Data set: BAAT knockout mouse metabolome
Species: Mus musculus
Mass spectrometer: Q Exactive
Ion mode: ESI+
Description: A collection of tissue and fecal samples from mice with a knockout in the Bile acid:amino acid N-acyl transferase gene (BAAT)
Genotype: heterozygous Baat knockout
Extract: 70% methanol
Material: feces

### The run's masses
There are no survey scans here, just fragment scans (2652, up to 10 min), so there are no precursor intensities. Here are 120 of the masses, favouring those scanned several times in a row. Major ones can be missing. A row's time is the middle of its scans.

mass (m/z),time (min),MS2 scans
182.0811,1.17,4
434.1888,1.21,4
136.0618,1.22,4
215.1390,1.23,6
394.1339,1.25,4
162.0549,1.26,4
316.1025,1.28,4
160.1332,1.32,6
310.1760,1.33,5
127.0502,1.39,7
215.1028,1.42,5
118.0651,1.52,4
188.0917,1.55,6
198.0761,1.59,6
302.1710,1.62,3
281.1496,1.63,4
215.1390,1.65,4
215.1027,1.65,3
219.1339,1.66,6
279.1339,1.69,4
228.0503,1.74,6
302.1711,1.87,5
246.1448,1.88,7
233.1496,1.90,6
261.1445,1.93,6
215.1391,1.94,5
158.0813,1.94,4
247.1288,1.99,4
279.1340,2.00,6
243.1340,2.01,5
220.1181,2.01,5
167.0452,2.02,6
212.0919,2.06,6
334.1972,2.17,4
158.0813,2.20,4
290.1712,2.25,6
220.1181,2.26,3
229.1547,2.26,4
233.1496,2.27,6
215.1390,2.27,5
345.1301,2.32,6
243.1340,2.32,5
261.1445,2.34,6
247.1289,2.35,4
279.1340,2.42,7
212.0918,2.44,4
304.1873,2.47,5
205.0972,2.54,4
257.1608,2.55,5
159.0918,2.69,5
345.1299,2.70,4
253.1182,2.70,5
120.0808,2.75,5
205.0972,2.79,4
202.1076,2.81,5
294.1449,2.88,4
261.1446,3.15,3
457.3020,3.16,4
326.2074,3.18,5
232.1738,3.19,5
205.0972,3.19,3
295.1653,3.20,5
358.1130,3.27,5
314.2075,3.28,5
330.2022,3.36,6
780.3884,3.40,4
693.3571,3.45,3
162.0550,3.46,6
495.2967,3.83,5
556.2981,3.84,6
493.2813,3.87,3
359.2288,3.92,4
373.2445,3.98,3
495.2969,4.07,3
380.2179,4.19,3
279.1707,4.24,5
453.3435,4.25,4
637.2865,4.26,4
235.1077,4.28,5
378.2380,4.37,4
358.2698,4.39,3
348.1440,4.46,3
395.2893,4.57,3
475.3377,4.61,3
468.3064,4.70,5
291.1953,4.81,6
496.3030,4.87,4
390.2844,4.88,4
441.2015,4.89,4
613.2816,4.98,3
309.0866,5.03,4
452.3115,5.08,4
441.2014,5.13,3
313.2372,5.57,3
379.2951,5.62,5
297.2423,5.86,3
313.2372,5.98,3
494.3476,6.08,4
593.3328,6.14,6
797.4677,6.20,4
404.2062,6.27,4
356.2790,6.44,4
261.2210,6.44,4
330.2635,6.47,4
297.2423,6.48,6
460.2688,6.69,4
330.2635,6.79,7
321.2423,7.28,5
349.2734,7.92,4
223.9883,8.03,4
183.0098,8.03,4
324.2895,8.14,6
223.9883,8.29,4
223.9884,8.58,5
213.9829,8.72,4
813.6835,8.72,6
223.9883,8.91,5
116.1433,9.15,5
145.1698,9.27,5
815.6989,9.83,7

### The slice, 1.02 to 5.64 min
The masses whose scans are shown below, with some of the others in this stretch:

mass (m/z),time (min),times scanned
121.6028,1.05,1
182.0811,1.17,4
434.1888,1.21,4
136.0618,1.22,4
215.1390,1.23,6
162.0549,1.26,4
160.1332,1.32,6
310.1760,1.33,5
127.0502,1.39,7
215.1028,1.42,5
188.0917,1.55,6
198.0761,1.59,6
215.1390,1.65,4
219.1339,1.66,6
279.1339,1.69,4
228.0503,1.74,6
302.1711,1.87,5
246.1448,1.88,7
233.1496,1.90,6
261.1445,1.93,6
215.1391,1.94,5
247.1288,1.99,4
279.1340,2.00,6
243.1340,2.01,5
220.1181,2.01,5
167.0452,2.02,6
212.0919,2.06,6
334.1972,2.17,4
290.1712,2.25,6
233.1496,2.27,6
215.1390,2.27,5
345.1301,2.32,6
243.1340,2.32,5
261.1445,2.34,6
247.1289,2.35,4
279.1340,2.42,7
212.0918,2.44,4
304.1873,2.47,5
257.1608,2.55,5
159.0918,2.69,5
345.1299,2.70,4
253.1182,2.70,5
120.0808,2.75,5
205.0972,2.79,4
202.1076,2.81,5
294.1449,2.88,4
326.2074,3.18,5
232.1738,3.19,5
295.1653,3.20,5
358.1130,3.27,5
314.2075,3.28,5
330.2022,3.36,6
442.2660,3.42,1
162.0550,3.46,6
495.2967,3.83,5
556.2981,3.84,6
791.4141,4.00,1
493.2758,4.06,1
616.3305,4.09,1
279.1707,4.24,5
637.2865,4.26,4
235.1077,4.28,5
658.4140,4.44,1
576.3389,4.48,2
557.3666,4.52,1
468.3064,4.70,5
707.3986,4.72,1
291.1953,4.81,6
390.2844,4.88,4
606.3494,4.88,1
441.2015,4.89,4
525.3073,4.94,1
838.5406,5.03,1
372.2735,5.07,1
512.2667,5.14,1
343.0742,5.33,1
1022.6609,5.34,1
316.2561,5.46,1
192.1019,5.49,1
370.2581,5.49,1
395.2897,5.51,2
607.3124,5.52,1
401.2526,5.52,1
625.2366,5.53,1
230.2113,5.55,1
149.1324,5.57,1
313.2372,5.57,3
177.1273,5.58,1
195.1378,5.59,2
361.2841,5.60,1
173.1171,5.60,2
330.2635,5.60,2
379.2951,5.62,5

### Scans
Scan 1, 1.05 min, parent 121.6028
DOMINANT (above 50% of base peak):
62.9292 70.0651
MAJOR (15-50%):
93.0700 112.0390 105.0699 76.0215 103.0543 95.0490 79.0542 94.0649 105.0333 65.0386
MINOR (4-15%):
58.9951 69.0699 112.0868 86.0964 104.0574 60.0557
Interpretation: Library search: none. Formula: undetermined.

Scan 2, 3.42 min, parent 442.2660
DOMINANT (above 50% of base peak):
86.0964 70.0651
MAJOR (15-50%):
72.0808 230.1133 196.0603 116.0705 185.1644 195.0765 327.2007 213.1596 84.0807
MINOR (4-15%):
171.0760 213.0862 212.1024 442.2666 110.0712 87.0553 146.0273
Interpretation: Best ion formula, uncertain: C20H36N5O6+. Another ion of the same compound would help confirm this.
Peaks: 70.0651: C4H8N+; 72.0808: C4H10N+; 84.0807: C5H10N+; 86.0964: C5H12N+; 87.0553: C3H7N2O+; 110.0712: C5H8N3+; 116.0705: C5H10NO2+; 171.0760: C7H11N2O3+; 185.1644: C10H21N2O+; 195.0765: C9H11N2O3+; 196.0603: C9H10NO4+; 212.1024: C9H14N3O3+; 213.0862: C9H13N2O4+; 213.1596: C11H21N2O2+; 230.1133: C9H16N3O4+; 442.2666: C20H36N5O6+ precursor

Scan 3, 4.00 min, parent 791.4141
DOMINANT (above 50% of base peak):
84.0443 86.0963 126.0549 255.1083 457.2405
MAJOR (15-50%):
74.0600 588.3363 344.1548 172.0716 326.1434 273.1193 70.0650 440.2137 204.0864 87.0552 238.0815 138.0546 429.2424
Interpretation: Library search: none. Formula: undetermined. Losses from the precursor: C8H13NO5 to 588.3363. Small ions: 172.0716 C6H10N3O3+, 138.0546 C7H8NO2+, 126.0549 C6H8NO2+, 87.0552 C3H7N2O+, 86.0963 C5H12N+, 84.0443 C4H6NO+, 74.0600 C3H8NO+, 70.0650 C4H8N+.

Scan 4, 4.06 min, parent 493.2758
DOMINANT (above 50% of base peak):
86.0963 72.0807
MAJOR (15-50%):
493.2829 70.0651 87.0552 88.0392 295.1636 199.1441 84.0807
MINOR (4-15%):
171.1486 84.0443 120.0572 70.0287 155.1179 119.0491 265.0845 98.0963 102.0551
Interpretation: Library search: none. Candidate ion formulas, none certain: C23H37N6O6+ 0.14. Small ions: 155.1179 C8H15N2O+, 102.0551 C4H8NO2+, 98.0963 C6H12N+, 88.0392 C3H6NO2+, 87.0552 C3H7N2O+, 86.0963 C5H12N+, 84.0807 C5H10N+, 84.0443 C4H6NO+, 72.0807 C4H10N+, 70.0651 C4H8N+, 70.0287 C3H4NO+.

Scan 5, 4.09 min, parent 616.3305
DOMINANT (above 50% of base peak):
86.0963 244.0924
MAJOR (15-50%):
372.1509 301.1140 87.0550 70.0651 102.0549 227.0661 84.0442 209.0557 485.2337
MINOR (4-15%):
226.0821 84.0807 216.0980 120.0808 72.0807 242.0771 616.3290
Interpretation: C26H46N7O10+; most likely C26H45N7O10 as [M+H]+. No structure assigned. This scan alone may not settle the call.
Peaks: 70.0651: C4H8N+; 72.0807: C4H10N+; 84.0442: C4H6NO+; 84.0807: C5H10N+; 86.0963: C5H12N+; 87.0550: C3H7N2O+; 102.0549: C4H8NO2+; 120.0808: C8H10N+; 209.0557: C9H9N2O4+; 216.0980: C8H14N3O4+; 226.0821: C9H12N3O4+; 227.0661: C9H11N2O5+; 242.0771: C9H12N3O5+; 244.0924: C9H14N3O5+; 301.1140: C11H17N4O6+; 372.1509: C14H22N5O7+; 485.2337: C20H33N6O8+; 616.3290: C26H46N7O10+ precursor

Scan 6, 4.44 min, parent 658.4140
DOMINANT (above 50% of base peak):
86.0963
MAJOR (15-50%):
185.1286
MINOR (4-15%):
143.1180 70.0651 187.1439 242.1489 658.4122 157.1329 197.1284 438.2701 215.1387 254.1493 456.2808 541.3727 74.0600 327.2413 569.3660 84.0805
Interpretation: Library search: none. Formula: undetermined. Small ions: 143.1180 C7H15N2O+, 86.0963 C5H12N+, 74.0600 C3H8NO+, 70.0651 C4H8N+.

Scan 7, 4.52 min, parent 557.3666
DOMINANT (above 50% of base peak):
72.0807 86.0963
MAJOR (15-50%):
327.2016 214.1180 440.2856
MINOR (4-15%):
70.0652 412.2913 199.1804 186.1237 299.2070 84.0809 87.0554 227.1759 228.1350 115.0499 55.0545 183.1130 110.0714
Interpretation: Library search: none. Formula: undetermined. Small ions: 87.0554 C3H7N2O+, 86.0963 C5H12N+, 84.0809 C5H10N+, 72.0807 C4H10N+, 70.0652 C4H8N+.

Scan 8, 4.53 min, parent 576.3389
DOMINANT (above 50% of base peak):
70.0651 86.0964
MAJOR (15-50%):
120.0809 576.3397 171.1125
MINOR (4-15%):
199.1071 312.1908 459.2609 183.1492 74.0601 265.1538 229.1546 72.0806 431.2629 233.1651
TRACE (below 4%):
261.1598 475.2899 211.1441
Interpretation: C29H46N5O7+; most likely C29H45N5O7 as [M+H]+. No structure assigned.
Peaks: 70.0651: C4H8N+; 72.0806: C4H10N+; 74.0601: C3H8NO+; 86.0964: C5H12N+; 120.0809: C8H10N+; 171.1125: C8H15N2O2+; 183.1492: C10H19N2O+; 199.1071: C9H15N2O3+; 229.1546: C11H21N2O3+; 233.1651: C14H21N2O+; 265.1538: C14H21N2O3+; 312.1908: C15H26N3O4+; 459.2609: C24H35N4O5+; 576.3397: C29H46N5O7+ precursor

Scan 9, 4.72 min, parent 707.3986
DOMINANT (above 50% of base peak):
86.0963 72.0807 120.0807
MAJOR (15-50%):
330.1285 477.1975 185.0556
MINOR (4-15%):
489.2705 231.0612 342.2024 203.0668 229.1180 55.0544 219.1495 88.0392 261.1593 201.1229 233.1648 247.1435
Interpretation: C34H55N6O10+; most likely C34H54N6O10 as [M+H]+. No structure assigned.
Peaks: 55.0544: C4H7+; 72.0807: C4H10N+; 86.0963: C5H12N+; 88.0392: C3H6NO2+; 120.0807: C8H10N+; 185.0556: C7H9N2O4+; 201.1229: C9H17N2O3+; 219.1495: C13H19N2O+; 229.1180: C10H17N2O4+; 231.0612: C8H11N2O6+; 233.1648: C14H21N2O+; 247.1435: C14H19N2O2+; 261.1593: C15H21N2O2+; 342.2024: C16H28N3O5+; 477.1975: C22H29N4O8+

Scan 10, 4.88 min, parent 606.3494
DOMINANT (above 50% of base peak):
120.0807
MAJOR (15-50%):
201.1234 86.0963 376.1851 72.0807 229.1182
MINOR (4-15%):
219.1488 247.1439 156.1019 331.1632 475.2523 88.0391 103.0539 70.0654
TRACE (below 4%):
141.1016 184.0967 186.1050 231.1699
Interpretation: C30H48N5O8+; most likely C30H47N5O8 as [M+H]+. No structure assigned.
Peaks: 70.0654: C4H8N+; 72.0807: C4H10N+; 86.0963: C5H12N+; 88.0391: C3H6NO2+; 103.0539: C8H7+; 120.0807: C8H10N+; 156.1019: C8H14NO2+; 201.1234: C9H17N2O3+; 219.1488: C13H19N2O+; 229.1182: C10H17N2O4+; 247.1439: C14H19N2O2+; 376.1851: C16H28N2O8+•

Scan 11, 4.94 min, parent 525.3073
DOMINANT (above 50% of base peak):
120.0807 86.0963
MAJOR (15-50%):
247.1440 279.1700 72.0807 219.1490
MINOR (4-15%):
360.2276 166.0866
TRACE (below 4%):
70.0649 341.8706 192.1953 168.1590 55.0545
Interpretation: C29H41N4O5+; most likely C29H40N4O5 as [M+H]+. No structure assigned.
Peaks: 72.0807: C4H10N+; 86.0963: C5H12N+; 120.0807: C8H10N+; 166.0866: C9H12NO2+; 219.1490: C13H19N2O+; 247.1440: C14H19N2O2+; 279.1700: C15H23N2O3+; 360.2276: C20H30N3O3+
Chance of each structure for C29H40N4O5 [M+H]+: CC(C)CC(NC(=O)C(NC(=O)C(N)Cc1ccccc1)C(C)C)C(=O)NC(Cc1ccccc1)C(=O)O (in silico): 18%; CCC(C)C(NC(=O)C(NC(=O)C(N)Cc1ccccc1)C(C)C)C(=O)NC(Cc1ccccc1)C(=O)O (in silico): 5%; not listed: 77%

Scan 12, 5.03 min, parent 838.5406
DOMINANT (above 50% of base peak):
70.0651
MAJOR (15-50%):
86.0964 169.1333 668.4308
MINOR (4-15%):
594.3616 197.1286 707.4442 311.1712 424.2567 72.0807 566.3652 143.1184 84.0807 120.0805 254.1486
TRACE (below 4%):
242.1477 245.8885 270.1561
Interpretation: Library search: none. Formula: undetermined. Small ions: 169.1333 C9H17N2O+, 120.0805 C8H10N+, 86.0964 C5H12N+, 84.0807 C5H10N+, 72.0807 C4H10N+, 70.0651 C4H8N+.

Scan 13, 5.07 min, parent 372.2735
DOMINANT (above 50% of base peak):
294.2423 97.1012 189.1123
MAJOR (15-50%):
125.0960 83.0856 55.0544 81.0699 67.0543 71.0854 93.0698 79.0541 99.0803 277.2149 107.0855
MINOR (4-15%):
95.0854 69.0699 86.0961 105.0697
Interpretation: C20H38NO5+; most likely C20H37NO5 as [M+H]+. No structure assigned.
Peaks: 55.0544: C4H7+; 67.0543: C5H7+; 69.0699: C5H9+; 71.0854: C5H11+; 79.0541: C6H7+; 81.0699: C6H9+; 83.0856: C6H11+; 86.0961: C5H12N+; 93.0698: C7H9+; 95.0854: C7H11+; 97.1012: C7H13+; 99.0803: C6H11O+; 105.0697: C8H9+; 107.0855: C8H11+; 125.0960: C8H13O+; 189.1123: C9H17O4+; 294.2423: C18H32NO2+

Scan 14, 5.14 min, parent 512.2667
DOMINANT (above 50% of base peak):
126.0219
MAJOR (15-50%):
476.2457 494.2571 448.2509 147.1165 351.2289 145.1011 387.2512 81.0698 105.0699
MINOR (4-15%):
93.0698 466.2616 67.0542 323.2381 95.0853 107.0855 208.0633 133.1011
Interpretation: C26H42NO7S+; most likely C26H41NO7S as [M+H]+. No structure assigned.
Peaks: 67.0542: C5H7+; 81.0698: C6H9+; 93.0698: C7H9+; 95.0853: C7H11+; 105.0699: C8H9+; 107.0855: C8H11+; 126.0219: C2H8NO3S+; 133.1011: C10H13+; 145.1011: C11H13+; 147.1165: C11H15+; 208.0633: C7H14NO4S+; 448.2509: C25H38NO4S+; 466.2616: C25H40NO5S+; 476.2457: C26H38NO5S+; 494.2571: C26H40NO6S+

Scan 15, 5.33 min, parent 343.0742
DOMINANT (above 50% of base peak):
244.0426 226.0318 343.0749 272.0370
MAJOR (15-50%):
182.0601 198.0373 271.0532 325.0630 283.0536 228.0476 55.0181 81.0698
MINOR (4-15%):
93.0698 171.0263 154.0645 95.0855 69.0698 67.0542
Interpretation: C17H15N2O4S+; most likely C17H14N2O4S as [M+H]+. No structure assigned.
Peaks: 55.0181: C3H3O+; 67.0542: C5H7+; 69.0698: C5H9+; 81.0698: C6H9+; 93.0698: C7H9+; 154.0645: C11H8N+; 171.0263: C11H7S+; 182.0601: C12H8NO+; 198.0373: C12H8NS+; 226.0318: C13H8NOS+; 228.0476: C13H10NOS+; 244.0426: C13H10NO2S+; 271.0532: C14H11N2O2S+; 272.0370: C14H10NO3S+; 283.0536: C15H11N2O2S+; 325.0630: C17H13N2O3S+; 343.0749: C17H15N2O4S+ precursor

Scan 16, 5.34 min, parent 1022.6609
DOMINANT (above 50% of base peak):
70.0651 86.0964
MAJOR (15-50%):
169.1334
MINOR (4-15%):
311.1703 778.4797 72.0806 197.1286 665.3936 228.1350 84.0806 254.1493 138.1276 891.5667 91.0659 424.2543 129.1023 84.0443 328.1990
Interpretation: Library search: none. Formula: undetermined. Small ions: 169.1334 C9H17N2O+, 138.1276 C9H16N+, 86.0964 C5H12N+, 84.0806 C5H10N+, 72.0806 C4H10N+, 70.0651 C4H8N+.

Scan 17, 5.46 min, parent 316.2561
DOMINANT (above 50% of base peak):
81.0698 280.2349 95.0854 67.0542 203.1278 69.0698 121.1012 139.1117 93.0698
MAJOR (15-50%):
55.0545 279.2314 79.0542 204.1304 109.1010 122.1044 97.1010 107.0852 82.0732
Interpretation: [M+H]+ of C18H34O4, probably Dibutyl sebacate, CCCCOC(=O)CCCCCCCCC(=O)OCCCC. Likely class: Fatty Acyls. What was isolated is the M+1 isotope of that ion.

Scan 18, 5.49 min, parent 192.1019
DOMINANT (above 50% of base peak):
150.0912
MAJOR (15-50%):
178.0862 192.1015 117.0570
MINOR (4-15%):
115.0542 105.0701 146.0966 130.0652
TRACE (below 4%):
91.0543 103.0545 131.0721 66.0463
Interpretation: Ion formula C11H14NO2+; adduct and structure open. Likely class: Pyridines and derivatives.
Peaks: 105.0701: C8H9+; 115.0542: C9H7+; 117.0570: C8H7N+•; 130.0652: C9H8N+; 146.0966: C10H12N+; 150.0912: C9H12NO+; 178.0862: C10H12NO2+; 192.1015: C11H14NO2+ precursor

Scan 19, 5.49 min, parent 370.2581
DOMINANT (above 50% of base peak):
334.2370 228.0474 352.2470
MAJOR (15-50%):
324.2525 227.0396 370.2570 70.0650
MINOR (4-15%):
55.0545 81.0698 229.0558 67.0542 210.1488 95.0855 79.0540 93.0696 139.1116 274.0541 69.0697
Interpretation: Ion formula C20H36NO5+; adduct and structure open.
Peaks: 55.0545: C4H7+; 67.0542: C5H7+; 69.0697: C5H9+; 70.0650: C4H8N+; 79.0540: C6H7+; 81.0698: C6H9+; 93.0696: C7H9+; 95.0855: C7H11+; 139.1116: C9H15O+; 210.1488: C12H20NO2+; 324.2525: C19H34NO3+; 334.2370: C20H32NO3+; 352.2470: C20H34NO4+; 370.2570: C20H36NO5+ precursor

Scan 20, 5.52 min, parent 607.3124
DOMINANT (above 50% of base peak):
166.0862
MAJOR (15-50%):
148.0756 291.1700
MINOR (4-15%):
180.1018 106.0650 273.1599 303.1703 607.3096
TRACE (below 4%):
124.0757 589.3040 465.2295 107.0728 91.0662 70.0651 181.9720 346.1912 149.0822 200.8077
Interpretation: C33H43N4O7+; most likely C33H42N4O7 as [M+H]+. No structure assigned. Likely class: Tetrapyrroles and derivatives.
Peaks: 106.0650: C7H8N+; 148.0756: C9H10NO+; 166.0862: C9H12NO2+; 180.1018: C10H14NO2+; 273.1599: C16H21N2O2+; 291.1700: C16H23N2O3+; 303.1703: C17H23N2O3+; 607.3096: C33H43N4O7+ precursor

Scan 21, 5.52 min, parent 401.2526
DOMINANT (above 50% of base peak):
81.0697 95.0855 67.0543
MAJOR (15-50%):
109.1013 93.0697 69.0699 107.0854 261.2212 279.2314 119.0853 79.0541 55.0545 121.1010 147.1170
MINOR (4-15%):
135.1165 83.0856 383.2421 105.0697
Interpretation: C21H37O7+; most likely C21H36O7 as [M+H]+. No structure assigned.
Peaks: 55.0545: C4H7+; 67.0543: C5H7+; 69.0699: C5H9+; 79.0541: C6H7+; 81.0697: C6H9+; 83.0856: C6H11+; 93.0697: C7H9+; 95.0855: C7H11+; 105.0697: C8H9+; 107.0854: C8H11+; 109.1013: C8H13+; 119.0853: C9H11+; 121.1010: C9H13+; 135.1165: C10H15+; 147.1170: C11H15+; 261.2212: C18H29O+; 279.2314: C18H31O2+; 383.2421: C21H35O6+

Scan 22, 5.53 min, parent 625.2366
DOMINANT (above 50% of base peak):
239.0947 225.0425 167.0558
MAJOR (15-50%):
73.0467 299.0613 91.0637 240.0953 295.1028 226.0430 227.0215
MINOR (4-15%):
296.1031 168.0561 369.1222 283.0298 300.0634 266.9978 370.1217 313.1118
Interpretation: Reads as siloxane background ion.

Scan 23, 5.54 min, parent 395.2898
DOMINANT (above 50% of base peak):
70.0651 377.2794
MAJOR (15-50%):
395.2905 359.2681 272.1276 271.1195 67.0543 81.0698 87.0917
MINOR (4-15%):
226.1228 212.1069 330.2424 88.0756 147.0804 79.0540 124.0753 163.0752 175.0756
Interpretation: Best ion formula, uncertain: C22H39N2O4+.
Peaks: 67.0543: C5H7+; 70.0651: C4H8N+; 79.0540: C6H7+; 81.0698: C6H9+; 87.0917: C4H11N2+; 88.0756: C4H10NO+; 124.0753: C7H10NO+; 147.0804: C10H11O+; 163.0752: C10H11O2+; 175.0756: C11H11O2+; 212.1069: C14H14NO+; 330.2424: C21H32NO2+; 359.2681: C22H35N2O2+; 377.2794: C22H37N2O3+; 395.2905: C22H39N2O4+ precursor

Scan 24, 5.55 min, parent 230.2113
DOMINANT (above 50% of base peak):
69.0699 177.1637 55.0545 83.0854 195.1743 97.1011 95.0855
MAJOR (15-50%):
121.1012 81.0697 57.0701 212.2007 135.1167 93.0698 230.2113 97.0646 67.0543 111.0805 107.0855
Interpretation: C13H28NO2+; most likely C13H27NO2 as [M+H]+. No structure assigned. Likely class: Fatty Acyls.
Peaks: 55.0545: C4H7+; 57.0701: C4H9+; 67.0543: C5H7+; 69.0699: C5H9+; 81.0697: C6H9+; 83.0854: C6H11+; 93.0698: C7H9+; 95.0855: C7H11+; 97.0646: C6H9O+; 97.1011: C7H13+; 107.0855: C8H11+; 111.0805: C7H11O+; 121.1012: C9H13+; 135.1167: C10H15+; 177.1637: C13H21+; 195.1743: C13H23O+; 212.2007: C13H26NO+; 230.2113: C13H28NO2+ precursor
Chance of each structure for C13H27NO2 [M+H]+: NC(=O)CCCCCCCCCCCCO (in silico): 7%; 13-amino-tridecanoic acid, NCCCCCCCCCCCCC(=O)O: 5%; 12-aminotridecanoic acid, CC(N)CCCCCCCCCCC(=O)O: 5%; not listed: 83%

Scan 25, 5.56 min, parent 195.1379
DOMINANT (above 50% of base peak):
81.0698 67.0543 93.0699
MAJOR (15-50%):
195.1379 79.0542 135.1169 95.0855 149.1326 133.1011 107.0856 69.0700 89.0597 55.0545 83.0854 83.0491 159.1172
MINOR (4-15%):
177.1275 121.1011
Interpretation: Ion formula C12H19O2+; adduct and structure open.
Peaks: 55.0545: C4H7+; 67.0543: C5H7+; 69.0700: C5H9+; 79.0542: C6H7+; 81.0698: C6H9+; 83.0491: C5H7O+; 83.0854: C6H11+; 93.0699: C7H9+; 95.0855: C7H11+; 107.0856: C8H11+; 121.1011: C9H13+; 133.1011: C10H13+; 135.1169: C10H15+; 149.1326: C11H17+; 159.1172: C12H15+; 177.1275: C12H17O+; 195.1379: C12H19O2+ precursor

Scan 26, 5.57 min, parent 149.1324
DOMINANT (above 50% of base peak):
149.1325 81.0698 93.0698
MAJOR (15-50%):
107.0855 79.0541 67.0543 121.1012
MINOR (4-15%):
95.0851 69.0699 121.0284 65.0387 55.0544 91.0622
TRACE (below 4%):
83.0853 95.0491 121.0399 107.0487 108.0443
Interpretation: Ion formula C11H17+; adduct and structure open.
Peaks: 55.0544: C4H7+; 65.0387: C5H5+; 67.0543: C5H7+; 69.0699: C5H9+; 79.0541: C6H7+; 81.0698: C6H9+; 83.0853: C6H11+; 93.0698: C7H9+; 95.0851: C7H11+; 107.0855: C8H11+; 121.1012: C9H13+; 149.1325: C11H17+ precursor

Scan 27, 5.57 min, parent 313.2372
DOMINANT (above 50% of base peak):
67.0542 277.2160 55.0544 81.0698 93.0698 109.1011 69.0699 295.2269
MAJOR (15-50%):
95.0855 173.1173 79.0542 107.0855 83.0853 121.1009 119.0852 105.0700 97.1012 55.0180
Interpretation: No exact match. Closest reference: FA 18:2;O ([M+H]+ 297.2424), shifted by +15.9949 (+O). Formula C18H32O4, [M+H]+. Reads as an extra oxygen (hydroxylated or oxidized form). The scaffold is a hypothesis.
Peaks: 55.0180: C3H3O+; 55.0544: C4H7+; 67.0542: C5H7+; 69.0699: C5H9+; 79.0542: C6H7+; 81.0698: C6H9+; 83.0853: C6H11+; 93.0698: C7H9+; 95.0855: C7H11+; 97.1012: C7H13+; 105.0700: C8H9+; 107.0855: C8H11+; 109.1011: C8H13+; 119.0852: C9H11+; 121.1009: C9H13+; 277.2160: C18H29O2+; 295.2269: C18H31O3+

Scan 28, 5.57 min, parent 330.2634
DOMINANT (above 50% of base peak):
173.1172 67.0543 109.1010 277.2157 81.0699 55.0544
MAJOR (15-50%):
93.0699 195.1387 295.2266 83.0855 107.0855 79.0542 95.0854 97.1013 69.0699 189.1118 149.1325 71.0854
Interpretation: Elutes with scan 27, and the two masses fit one molecule, C18H32O4, as [M+H]+ there and [M+NH4]+ here. So this ion is probably C18H36NO4+.
Peaks: 55.0544: C4H7+; 67.0543: C5H7+; 69.0699: C5H9+; 71.0854: C5H11+; 79.0542: C6H7+; 81.0699: C6H9+; 83.0855: C6H11+; 93.0699: C7H9+; 95.0854: C7H11+; 97.1013: C7H13+; 107.0855: C8H11+; 109.1010: C8H13+; 149.1325: C11H17+; 173.1172: C9H17O3+; 189.1118: C9H17O4+; 277.2157: C18H29O2+; 295.2266: C18H31O3+

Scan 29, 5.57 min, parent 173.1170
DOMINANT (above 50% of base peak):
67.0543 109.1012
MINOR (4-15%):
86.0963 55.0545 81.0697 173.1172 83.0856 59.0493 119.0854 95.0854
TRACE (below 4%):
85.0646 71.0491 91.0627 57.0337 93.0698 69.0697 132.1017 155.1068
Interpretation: Level 4: C9H17O3+.
Peaks: 55.0545: C4H7+; 59.0493: C3H7O+; 67.0543: C5H7+; 81.0697: C6H9+; 83.0856: C6H11+; 95.0854: C7H11+; 109.1012: C8H13+; 119.0854: C9H11+; 173.1172: C9H17O3+ precursor

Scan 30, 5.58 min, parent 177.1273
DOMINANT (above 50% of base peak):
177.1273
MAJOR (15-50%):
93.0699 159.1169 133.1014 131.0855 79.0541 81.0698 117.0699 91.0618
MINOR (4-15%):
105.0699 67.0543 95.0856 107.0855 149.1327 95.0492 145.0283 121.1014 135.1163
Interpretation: Ion formula C12H17O+; adduct and structure open.
Peaks: 67.0543: C5H7+; 79.0541: C6H7+; 81.0698: C6H9+; 93.0699: C7H9+; 95.0492: C6H7O+; 95.0856: C7H11+; 105.0699: C8H9+; 107.0855: C8H11+; 117.0699: C9H9+; 121.1014: C9H13+; 131.0855: C10H11+; 133.1014: C10H13+; 135.1163: C10H15+; 149.1327: C11H17+; 159.1169: C12H15+; 177.1273: C12H17O+ precursor

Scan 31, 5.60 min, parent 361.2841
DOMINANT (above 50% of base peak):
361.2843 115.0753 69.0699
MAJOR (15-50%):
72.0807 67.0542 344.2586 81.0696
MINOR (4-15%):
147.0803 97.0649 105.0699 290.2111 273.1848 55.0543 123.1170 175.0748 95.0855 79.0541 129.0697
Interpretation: Best ion formula, uncertain: C22H37N2O2+.
Peaks: 55.0543: C4H7+; 67.0542: C5H7+; 69.0699: C5H9+; 72.0807: C4H10N+; 79.0541: C6H7+; 81.0696: C6H9+; 95.0855: C7H11+; 97.0649: C6H9O+; 105.0699: C8H9+; 115.0753: C6H11O2+; 123.1170: C9H15+; 129.0697: C10H9+; 147.0803: C10H11O+; 175.0748: C11H11O2+; 273.1848: C18H25O2+; 290.2111: C18H28NO2+; 344.2586: C22H34NO2+; 361.2843: C22H37N2O2+ precursor

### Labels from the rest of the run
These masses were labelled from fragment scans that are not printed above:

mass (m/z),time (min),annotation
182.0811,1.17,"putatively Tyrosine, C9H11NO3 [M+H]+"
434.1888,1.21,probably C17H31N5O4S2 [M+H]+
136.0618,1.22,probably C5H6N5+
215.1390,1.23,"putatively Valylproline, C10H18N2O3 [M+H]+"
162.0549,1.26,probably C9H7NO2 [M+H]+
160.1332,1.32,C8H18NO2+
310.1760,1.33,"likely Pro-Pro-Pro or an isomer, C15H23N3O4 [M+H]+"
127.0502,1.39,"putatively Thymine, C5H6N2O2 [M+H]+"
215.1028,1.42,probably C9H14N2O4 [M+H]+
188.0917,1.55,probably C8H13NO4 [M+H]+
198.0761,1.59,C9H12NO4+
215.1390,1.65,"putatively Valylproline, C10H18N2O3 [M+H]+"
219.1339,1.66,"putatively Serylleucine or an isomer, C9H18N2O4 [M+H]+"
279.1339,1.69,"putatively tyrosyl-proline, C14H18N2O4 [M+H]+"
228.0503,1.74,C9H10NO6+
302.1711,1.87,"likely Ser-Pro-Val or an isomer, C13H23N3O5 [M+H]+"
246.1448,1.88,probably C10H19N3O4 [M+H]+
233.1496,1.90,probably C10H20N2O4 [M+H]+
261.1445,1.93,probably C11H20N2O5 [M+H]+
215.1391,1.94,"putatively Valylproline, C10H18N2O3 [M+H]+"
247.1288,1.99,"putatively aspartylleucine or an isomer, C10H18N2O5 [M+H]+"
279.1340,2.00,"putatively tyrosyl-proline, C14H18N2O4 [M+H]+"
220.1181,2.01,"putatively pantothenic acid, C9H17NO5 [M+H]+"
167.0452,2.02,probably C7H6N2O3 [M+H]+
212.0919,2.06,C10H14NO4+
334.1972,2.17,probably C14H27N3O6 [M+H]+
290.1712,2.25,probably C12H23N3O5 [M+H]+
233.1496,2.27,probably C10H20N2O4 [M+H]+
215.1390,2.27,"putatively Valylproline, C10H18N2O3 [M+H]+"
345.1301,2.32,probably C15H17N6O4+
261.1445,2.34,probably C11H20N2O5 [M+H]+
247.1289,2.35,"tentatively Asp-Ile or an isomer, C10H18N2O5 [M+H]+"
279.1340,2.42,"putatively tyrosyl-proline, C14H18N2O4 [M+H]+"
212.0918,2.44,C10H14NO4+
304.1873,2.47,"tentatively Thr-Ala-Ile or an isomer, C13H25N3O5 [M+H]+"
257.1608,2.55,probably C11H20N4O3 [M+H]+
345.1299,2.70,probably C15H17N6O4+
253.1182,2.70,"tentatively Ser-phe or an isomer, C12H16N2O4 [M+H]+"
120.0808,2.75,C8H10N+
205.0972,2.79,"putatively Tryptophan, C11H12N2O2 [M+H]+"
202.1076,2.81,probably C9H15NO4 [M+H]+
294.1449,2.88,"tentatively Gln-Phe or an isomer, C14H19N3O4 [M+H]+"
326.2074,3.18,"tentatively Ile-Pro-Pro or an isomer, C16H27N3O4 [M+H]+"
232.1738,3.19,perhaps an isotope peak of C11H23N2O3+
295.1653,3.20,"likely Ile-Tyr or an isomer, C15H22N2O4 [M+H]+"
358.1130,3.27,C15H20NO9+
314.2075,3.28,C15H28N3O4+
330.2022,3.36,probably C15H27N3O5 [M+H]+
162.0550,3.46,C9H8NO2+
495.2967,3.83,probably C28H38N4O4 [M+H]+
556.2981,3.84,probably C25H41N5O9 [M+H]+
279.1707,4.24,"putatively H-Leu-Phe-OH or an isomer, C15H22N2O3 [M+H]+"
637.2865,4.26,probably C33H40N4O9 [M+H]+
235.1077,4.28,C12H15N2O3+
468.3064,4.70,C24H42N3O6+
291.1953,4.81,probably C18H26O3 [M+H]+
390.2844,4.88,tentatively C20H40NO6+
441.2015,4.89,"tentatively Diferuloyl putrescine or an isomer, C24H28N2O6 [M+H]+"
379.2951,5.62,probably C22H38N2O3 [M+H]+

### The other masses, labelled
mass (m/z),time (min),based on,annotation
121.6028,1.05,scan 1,not assigned
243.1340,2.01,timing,probably [M+H-H2O]+ of the molecule that gives 261.1445 (C11H20N2O5)
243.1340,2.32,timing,probably [M+H-H2O]+ of the molecule that gives 261.1445 (C11H20N2O5)
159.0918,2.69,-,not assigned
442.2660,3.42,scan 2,tentatively C20H36N5O6+
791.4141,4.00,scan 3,not assigned
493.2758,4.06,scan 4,not assigned
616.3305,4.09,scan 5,probably C26H45N7O10 [M+H]+
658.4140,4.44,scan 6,not assigned
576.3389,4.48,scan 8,probably C29H45N5O7 [M+H]+
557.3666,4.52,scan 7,not assigned
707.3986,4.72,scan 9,probably C34H54N6O10 [M+H]+
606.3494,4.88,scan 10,probably C30H47N5O8 [M+H]+
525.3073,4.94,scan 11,probably C29H40N4O5 [M+H]+
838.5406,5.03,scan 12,not assigned
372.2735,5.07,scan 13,probably C20H37NO5 [M+H]+
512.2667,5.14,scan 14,probably C26H41NO7S [M+H]+
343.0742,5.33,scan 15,probably C17H14N2O4S [M+H]+
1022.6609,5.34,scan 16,not assigned
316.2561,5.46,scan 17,perhaps an isotope peak of C18H35O4+
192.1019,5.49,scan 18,C11H14NO2+
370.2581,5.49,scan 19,C20H36NO5+
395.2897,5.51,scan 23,tentatively C22H39N2O4+
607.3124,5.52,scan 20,probably C33H42N4O7 [M+H]+
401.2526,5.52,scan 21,probably C21H36O7 [M+H]+
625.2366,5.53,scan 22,probably a siloxane background ion
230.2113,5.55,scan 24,probably C13H27NO2 [M+H]+
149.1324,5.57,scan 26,C11H17+
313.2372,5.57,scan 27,probably C18H32O4 [M+H]+
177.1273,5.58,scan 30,C12H17O+
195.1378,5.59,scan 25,C12H19O2+
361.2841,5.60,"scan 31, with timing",probably [M+H-H2O]+ of the molecule that gives 379.2951 (C22H38N2O3)
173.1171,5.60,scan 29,C9H17O3+
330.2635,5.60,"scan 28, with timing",probably [M+NH4]+ of the molecule that gives 313.2372 (C18H32O4)

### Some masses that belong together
- At 1.93 min, 2 masses probably come from one molecule, C11H20N2O5: 261.1445 [M+H]+ and 243.1340 [M+H-H2O]+.
- At 2.34 min, 2 masses probably come from one molecule, C11H20N2O5: 261.1445 [M+H]+ and 243.1340 [M+H-H2O]+.
- At 5.57 min, 2 masses probably come from one molecule, C18H32O4: 313.2372 [M+H]+ and 330.2635 [M+NH4]+.
- At 5.62 min, 2 masses probably come from one molecule, C22H38N2O3: 379.2951 [M+H]+ and 361.2841 [M+H-H2O]+.